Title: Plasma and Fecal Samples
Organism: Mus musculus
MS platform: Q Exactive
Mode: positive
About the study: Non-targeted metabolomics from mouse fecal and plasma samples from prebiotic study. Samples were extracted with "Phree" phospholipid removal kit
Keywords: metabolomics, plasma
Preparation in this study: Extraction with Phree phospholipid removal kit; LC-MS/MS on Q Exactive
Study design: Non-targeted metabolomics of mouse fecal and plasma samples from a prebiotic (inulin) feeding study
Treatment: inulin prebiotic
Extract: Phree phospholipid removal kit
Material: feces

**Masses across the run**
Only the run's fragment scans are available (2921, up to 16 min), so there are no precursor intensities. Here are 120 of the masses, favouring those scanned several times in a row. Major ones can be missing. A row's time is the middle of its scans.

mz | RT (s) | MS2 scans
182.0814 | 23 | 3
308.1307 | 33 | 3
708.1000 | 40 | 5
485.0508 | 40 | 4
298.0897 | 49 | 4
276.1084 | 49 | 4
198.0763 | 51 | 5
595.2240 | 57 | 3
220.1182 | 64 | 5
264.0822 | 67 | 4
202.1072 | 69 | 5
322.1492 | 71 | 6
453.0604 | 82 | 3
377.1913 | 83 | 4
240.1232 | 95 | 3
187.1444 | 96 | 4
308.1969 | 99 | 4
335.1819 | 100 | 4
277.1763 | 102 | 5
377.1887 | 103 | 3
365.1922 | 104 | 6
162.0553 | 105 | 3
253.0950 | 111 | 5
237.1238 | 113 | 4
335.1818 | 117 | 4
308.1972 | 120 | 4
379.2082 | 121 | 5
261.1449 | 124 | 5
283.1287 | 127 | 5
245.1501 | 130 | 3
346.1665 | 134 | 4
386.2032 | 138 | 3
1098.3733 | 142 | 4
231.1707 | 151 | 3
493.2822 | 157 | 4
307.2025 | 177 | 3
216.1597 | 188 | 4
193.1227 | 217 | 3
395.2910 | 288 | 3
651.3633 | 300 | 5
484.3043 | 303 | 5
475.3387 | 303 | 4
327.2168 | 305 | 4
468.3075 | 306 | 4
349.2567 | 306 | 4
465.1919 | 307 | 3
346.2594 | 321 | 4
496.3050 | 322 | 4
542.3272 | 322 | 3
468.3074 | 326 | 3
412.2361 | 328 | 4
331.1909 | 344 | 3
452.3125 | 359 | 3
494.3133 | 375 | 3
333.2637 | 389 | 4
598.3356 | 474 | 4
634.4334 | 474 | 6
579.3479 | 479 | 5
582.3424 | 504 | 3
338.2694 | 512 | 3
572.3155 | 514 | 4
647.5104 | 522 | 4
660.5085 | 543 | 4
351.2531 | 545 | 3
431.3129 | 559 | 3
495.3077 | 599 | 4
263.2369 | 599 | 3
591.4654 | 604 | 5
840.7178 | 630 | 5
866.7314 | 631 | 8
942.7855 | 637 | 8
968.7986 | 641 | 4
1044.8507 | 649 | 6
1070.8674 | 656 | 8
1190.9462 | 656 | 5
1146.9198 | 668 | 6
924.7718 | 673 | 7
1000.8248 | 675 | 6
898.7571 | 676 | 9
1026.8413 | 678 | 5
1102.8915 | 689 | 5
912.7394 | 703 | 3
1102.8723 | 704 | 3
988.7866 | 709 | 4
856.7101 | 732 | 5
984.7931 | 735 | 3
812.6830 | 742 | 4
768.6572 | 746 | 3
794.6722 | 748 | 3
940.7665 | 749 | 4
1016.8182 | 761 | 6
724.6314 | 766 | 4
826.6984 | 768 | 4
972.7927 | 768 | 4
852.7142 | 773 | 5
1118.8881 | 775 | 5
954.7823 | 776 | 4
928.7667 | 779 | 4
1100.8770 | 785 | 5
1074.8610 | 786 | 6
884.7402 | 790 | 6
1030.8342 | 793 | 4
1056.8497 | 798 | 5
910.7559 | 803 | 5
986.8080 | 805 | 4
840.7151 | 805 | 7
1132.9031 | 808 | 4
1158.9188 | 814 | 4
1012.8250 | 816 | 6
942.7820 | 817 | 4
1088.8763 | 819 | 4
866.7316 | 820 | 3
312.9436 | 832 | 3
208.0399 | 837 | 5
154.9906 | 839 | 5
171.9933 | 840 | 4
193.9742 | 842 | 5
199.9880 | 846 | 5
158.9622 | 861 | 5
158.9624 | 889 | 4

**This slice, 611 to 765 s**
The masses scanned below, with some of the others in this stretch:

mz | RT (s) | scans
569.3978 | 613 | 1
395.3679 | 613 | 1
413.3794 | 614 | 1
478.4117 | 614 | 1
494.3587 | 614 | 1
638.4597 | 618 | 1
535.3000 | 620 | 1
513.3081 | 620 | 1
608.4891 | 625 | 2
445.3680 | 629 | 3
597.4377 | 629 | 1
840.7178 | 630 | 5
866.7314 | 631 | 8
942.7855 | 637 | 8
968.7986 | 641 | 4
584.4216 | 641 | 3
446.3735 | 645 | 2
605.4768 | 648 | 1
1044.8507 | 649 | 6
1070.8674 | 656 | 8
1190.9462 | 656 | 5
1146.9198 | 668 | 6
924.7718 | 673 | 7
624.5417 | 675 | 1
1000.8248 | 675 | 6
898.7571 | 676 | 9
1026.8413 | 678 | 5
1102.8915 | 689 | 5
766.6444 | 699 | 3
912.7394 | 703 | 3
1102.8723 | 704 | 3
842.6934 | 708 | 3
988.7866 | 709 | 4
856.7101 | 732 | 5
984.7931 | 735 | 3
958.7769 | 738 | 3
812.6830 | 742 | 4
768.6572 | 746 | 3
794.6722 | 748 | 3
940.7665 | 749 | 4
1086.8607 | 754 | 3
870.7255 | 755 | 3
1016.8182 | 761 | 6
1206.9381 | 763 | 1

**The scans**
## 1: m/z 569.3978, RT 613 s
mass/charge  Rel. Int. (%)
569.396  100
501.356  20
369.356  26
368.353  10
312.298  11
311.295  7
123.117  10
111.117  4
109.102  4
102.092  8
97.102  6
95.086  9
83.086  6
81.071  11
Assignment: Fragments with one fitting formula: 123.117 C9H15+, 111.117 C8H15+, 109.102 C8H13+, 102.092 C5H12NO+, 97.102 C7H13+, 95.086 C7H11+, 83.086 C6H11+, 81.071 C6H9+.

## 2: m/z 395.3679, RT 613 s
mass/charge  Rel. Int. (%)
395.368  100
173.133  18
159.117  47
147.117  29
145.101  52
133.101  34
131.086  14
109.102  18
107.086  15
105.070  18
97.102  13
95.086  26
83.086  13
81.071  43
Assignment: Tentative composition C29H47+. Estimated probability 0.88. Likely class: Steroids and steroid derivatives.
Peaks:
- 81.071: C6H9+
- 83.086: C6H11+
- 95.086: C7H11+
- 97.102: C7H13+
- 105.070: C8H9+
- 107.086: C8H11+
- 109.102: C8H13+
- 131.086: C10H11+
- 133.101: C10H13+
- 145.101: C11H13+
- 147.117: C11H15+
- 159.117: C12H15+
- 173.133: C13H17+
- 395.368: precursor
Candidates, with the chance of each:
- 19% Ikshusterol, CCC(CCC(C)C1CCC2C3C(O)C=C4CC(O)CCC4(C)C3CCC12C)C(C)C as [M+H-2H2O]+
- 4% Stigmast-4-ene-3,6-diol, CCC(CCC(C)C1CCC2C3CC(O)C4=CC(O)CCC4(C)C3CCC12C)C(C)C as [M+H-2H2O]+
- 4% CCC(CCC(C)C1CCC2C3C=CC4=CC=CCC4(C)C3CCC12C)C(C)C as [M+H]+
- 73% none of these

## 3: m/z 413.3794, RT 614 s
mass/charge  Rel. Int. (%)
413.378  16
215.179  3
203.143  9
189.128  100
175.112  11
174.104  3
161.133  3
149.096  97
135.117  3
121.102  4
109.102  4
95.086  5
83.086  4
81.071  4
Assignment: Likely alpha-Tocopherol, Cc1c(C)c2c(c(C)c1O)CCC(C)(CCCC(C)CCCC(C)CCCC(C)C)O2 or a close isomer (C29H50O2, [M+H-H2O]+). Estimated probability 0.89.
Peaks:
- 81.071: C6H9+
- 95.086: C7H11+
- 109.102: C8H13+
- 121.102: C9H13+
- 149.096: C10H13O+
- 175.112: C12H15O+
- 189.128: C13H17O+
- 203.143: C14H19O+
- 413.378: precursor

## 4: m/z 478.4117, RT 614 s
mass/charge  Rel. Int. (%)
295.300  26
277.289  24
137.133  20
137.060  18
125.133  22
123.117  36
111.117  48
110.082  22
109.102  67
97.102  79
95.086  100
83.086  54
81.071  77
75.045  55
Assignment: Fragments with one fitting formula: 137.133 C10H17+, 125.133 C9H17+, 123.117 C9H15+, 111.117 C8H15+, 109.102 C8H13+, 97.102 C7H13+, 95.086 C7H11+, 83.086 C6H11+, 81.071 C6H9+, 75.045 C3H7O2+. Formula candidates: C26H56NO6+ 0.30.

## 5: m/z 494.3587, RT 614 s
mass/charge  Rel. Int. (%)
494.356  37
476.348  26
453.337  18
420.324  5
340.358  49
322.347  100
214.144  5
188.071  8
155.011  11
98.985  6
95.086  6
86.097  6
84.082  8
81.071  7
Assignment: Likely the lipid LPE O-20:1 (C25H52NO6P, [M+H]+). Estimated probability 0.86.
Peaks:
- 81.071: C6H9+
- 84.082: C5H10N+
- 86.097: C5H12N+
- 95.086: C7H11+
- 98.985: H4O4P+
- 155.011: C3H8O5P+
- 214.144: C11H20NO3+
- 322.347: C22H44N+
- 340.358: C22H46NO+
- 420.324: C22H47NO4P+
- 453.337: C23H50O6P+
- 494.356: precursor

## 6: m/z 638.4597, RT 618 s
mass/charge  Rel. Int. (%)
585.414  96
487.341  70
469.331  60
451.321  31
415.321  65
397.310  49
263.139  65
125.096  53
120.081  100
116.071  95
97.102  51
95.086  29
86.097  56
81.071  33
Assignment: Fragments with one fitting formula: 125.096 C8H13O+, 120.081 C8H10N+, 116.071 C5H10NO2+, 97.102 C7H13+, 95.086 C7H11+, 86.097 C5H12N+, 81.071 C6H9+. Commonly read as 120.081 (phenylalanine immonium), 86.097 (leucine or isoleucine immonium), though other structures fit.

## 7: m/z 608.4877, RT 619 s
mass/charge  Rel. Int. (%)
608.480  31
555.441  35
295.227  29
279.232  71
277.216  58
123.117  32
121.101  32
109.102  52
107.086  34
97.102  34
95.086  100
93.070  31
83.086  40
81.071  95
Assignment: Tentative composition C36H66NO6+. Estimated probability 0.56.
Peaks:
- 81.071: C6H9+
- 83.086: C6H11+
- 93.070: C7H9+
- 95.086: C7H11+
- 97.102: C7H13+
- 107.086: C8H11+
- 109.102: C8H13+
- 121.101: C9H13+
- 123.117: C9H15+
- 277.216: C18H29O2+
- 279.232: C18H31O2+
- 295.227: C18H31O3+
- 555.441: C36H59O4+

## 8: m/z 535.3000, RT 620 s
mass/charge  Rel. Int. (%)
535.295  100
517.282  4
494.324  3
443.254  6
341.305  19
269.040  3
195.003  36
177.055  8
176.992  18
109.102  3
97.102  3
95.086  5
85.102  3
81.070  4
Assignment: Fragments with one fitting formula: 109.102 C8H13+, 97.102 C7H13+, 95.086 C7H11+, 85.102 C6H13+, 81.070 C6H9+.

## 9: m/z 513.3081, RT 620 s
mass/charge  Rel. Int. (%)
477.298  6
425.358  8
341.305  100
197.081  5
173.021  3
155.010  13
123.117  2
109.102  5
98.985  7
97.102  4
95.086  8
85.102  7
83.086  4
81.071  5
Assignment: Fragments with one fitting formula: 109.102 C8H13+, 95.086 C7H11+, 85.102 C6H13+, 81.071 C6H9+.

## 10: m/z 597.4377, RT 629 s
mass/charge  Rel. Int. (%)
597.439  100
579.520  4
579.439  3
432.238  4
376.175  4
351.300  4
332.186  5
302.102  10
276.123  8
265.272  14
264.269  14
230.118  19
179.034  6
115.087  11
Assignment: Fragments with one fitting formula: 115.087 C5H11N2O+.

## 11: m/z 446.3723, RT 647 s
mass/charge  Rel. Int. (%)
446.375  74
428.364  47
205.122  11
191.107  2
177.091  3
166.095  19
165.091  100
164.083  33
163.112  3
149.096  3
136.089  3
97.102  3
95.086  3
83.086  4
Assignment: Tentative composition C29H49O3+. The selected precursor is its M+1 isotope peak. Estimated probability 0.54.

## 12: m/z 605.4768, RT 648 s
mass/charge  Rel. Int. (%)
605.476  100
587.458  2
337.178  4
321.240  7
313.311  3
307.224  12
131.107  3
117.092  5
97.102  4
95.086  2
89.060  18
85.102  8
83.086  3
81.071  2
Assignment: Tentative composition C37H65O6+. Estimated probability 0.66.
Peaks:
- 81.071: C6H9+
- 83.086: C6H11+
- 85.102: C6H13+
- 95.086: C7H11+
- 97.102: C7H13+
- 117.092: C6H13O2+
- 131.107: C7H15O2+
- 313.311: C20H41O2+
- 605.476: precursor
Candidates, with the chance of each:
- 18% Bullatacin, CCCCCCCCCCC(O)C1CCC(C2CCC(C(O)CCCCCCCCCCC(O)CC3=CC(C)OC3=O)O2)O1 as [M+H-H2O]+
- 6% CCCCCCCCCCCCC(O)C1CCC(C2CCC(CC=CCCCCCCC(O)CC3=CC(C)OC3=O)O2)O1 as [M+H]+
- 4% CCCCCCCCCCC(O)C1CCC(C2CCC(C(O)CCCCCCCCCC=CCC3=CC(C)OC3=O)O2)O1 as [M+H]+
- 4% CCCCCC(=O)CCCCC=CC(O)C1CCC(C(O)CCCCCCCCCCCCCCC2=CC(C)OC2=O)O1 as [M+H]+
- 4% CCCCCCCCCCC(O)C1CCC(C2CCC(C3CCC(CCCCCCCCCC4=CC(C)OC4=O)O3)O2)O1 as [M+H]+
- 64% none of these

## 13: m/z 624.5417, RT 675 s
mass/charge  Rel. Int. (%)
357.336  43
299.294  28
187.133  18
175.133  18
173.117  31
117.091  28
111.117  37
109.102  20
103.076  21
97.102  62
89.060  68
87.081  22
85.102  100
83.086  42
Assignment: C34H74NO8+; most likely C34H70O8 as [M+NH4]+. No structure assigned. Estimated probability 0.87. Likely class: Organooxygen compounds. This scan alone may not settle the call.
Peaks:
- 83.086: C6H11+
- 85.102: C6H13+
- 87.081: C5H11O+
- 97.102: C7H13+
- 103.076: C5H11O2+
- 109.102: C8H13+
- 111.117: C8H15+
- 117.091: C6H13O2+
- 173.117: C9H17O3+
- 175.133: C9H19O3+
- 187.133: C10H19O3+
- 299.294: C19H39O2+

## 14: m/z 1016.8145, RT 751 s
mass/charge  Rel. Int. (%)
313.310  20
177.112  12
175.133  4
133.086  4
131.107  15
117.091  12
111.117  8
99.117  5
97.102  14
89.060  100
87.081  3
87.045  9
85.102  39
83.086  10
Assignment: Fragments with one fitting formula: 131.107 C7H15O2+, 117.091 C6H13O2+, 111.117 C8H15+, 97.102 C7H13+, 89.060 C4H9O2+, 87.045 C4H7O2+, 85.102 C6H13+, 83.086 C6H11+. Commonly read as 89.060 (polyethylene glycol unit), though other structures fit.

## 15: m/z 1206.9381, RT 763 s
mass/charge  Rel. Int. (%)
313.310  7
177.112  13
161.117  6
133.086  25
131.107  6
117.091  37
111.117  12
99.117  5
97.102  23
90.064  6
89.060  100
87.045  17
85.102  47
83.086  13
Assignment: Fragments with one fitting formula: 161.117 C8H17O3+, 133.086 C6H13O3+, 117.091 C6H13O2+, 111.117 C8H15+, 99.117 C7H15+, 97.102 C7H13+, 89.060 C4H9O2+, 87.045 C4H7O2+, 85.102 C6H13+, 83.086 C6H11+. Commonly read as 133.086 (polyethylene glycol unit), 89.060 (polyethylene glycol unit), though other structures fit.

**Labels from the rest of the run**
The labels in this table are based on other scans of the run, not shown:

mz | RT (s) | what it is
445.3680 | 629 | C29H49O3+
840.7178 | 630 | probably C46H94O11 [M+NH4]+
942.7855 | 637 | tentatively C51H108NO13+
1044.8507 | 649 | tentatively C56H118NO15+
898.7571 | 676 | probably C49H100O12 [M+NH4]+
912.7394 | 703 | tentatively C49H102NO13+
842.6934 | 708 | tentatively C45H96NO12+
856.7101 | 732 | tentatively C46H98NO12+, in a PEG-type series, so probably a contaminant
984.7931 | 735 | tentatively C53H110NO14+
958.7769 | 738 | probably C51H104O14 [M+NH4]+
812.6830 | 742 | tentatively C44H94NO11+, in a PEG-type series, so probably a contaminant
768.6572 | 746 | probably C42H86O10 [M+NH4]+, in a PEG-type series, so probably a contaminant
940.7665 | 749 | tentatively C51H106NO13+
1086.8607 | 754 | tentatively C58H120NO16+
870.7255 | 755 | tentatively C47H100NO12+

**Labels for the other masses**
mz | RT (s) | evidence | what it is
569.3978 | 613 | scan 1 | unknown
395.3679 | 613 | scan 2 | tentatively C29H47+
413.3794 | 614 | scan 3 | likely alpha-Tocopherol or an isomer, C29H50O2 [M+H-H2O]+
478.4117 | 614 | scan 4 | unknown
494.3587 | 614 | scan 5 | likely LPE O-20:1, C25H52NO6P [M+H]+
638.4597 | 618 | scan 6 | unknown
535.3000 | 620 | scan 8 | unknown
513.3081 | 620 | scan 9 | unknown
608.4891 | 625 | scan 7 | tentatively C36H66NO6+
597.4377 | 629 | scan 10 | unknown
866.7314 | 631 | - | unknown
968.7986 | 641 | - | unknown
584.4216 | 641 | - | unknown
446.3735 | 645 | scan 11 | perhaps an isotope peak of C29H49O3+
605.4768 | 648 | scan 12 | tentatively C37H65O6+
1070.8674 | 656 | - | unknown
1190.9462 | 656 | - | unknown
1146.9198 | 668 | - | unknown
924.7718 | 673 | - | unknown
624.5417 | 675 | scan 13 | probably C34H70O8 [M+NH4]+
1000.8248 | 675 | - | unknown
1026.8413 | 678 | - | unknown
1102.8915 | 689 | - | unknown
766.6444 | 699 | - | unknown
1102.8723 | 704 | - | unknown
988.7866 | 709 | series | probably an ethoxylated polymer, one of a series 44.026 Da apart in neutral mass
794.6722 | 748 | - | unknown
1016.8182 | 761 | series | probably an ethoxylated polymer, one of a series 44.026 Da apart in neutral mass
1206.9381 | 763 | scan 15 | unknown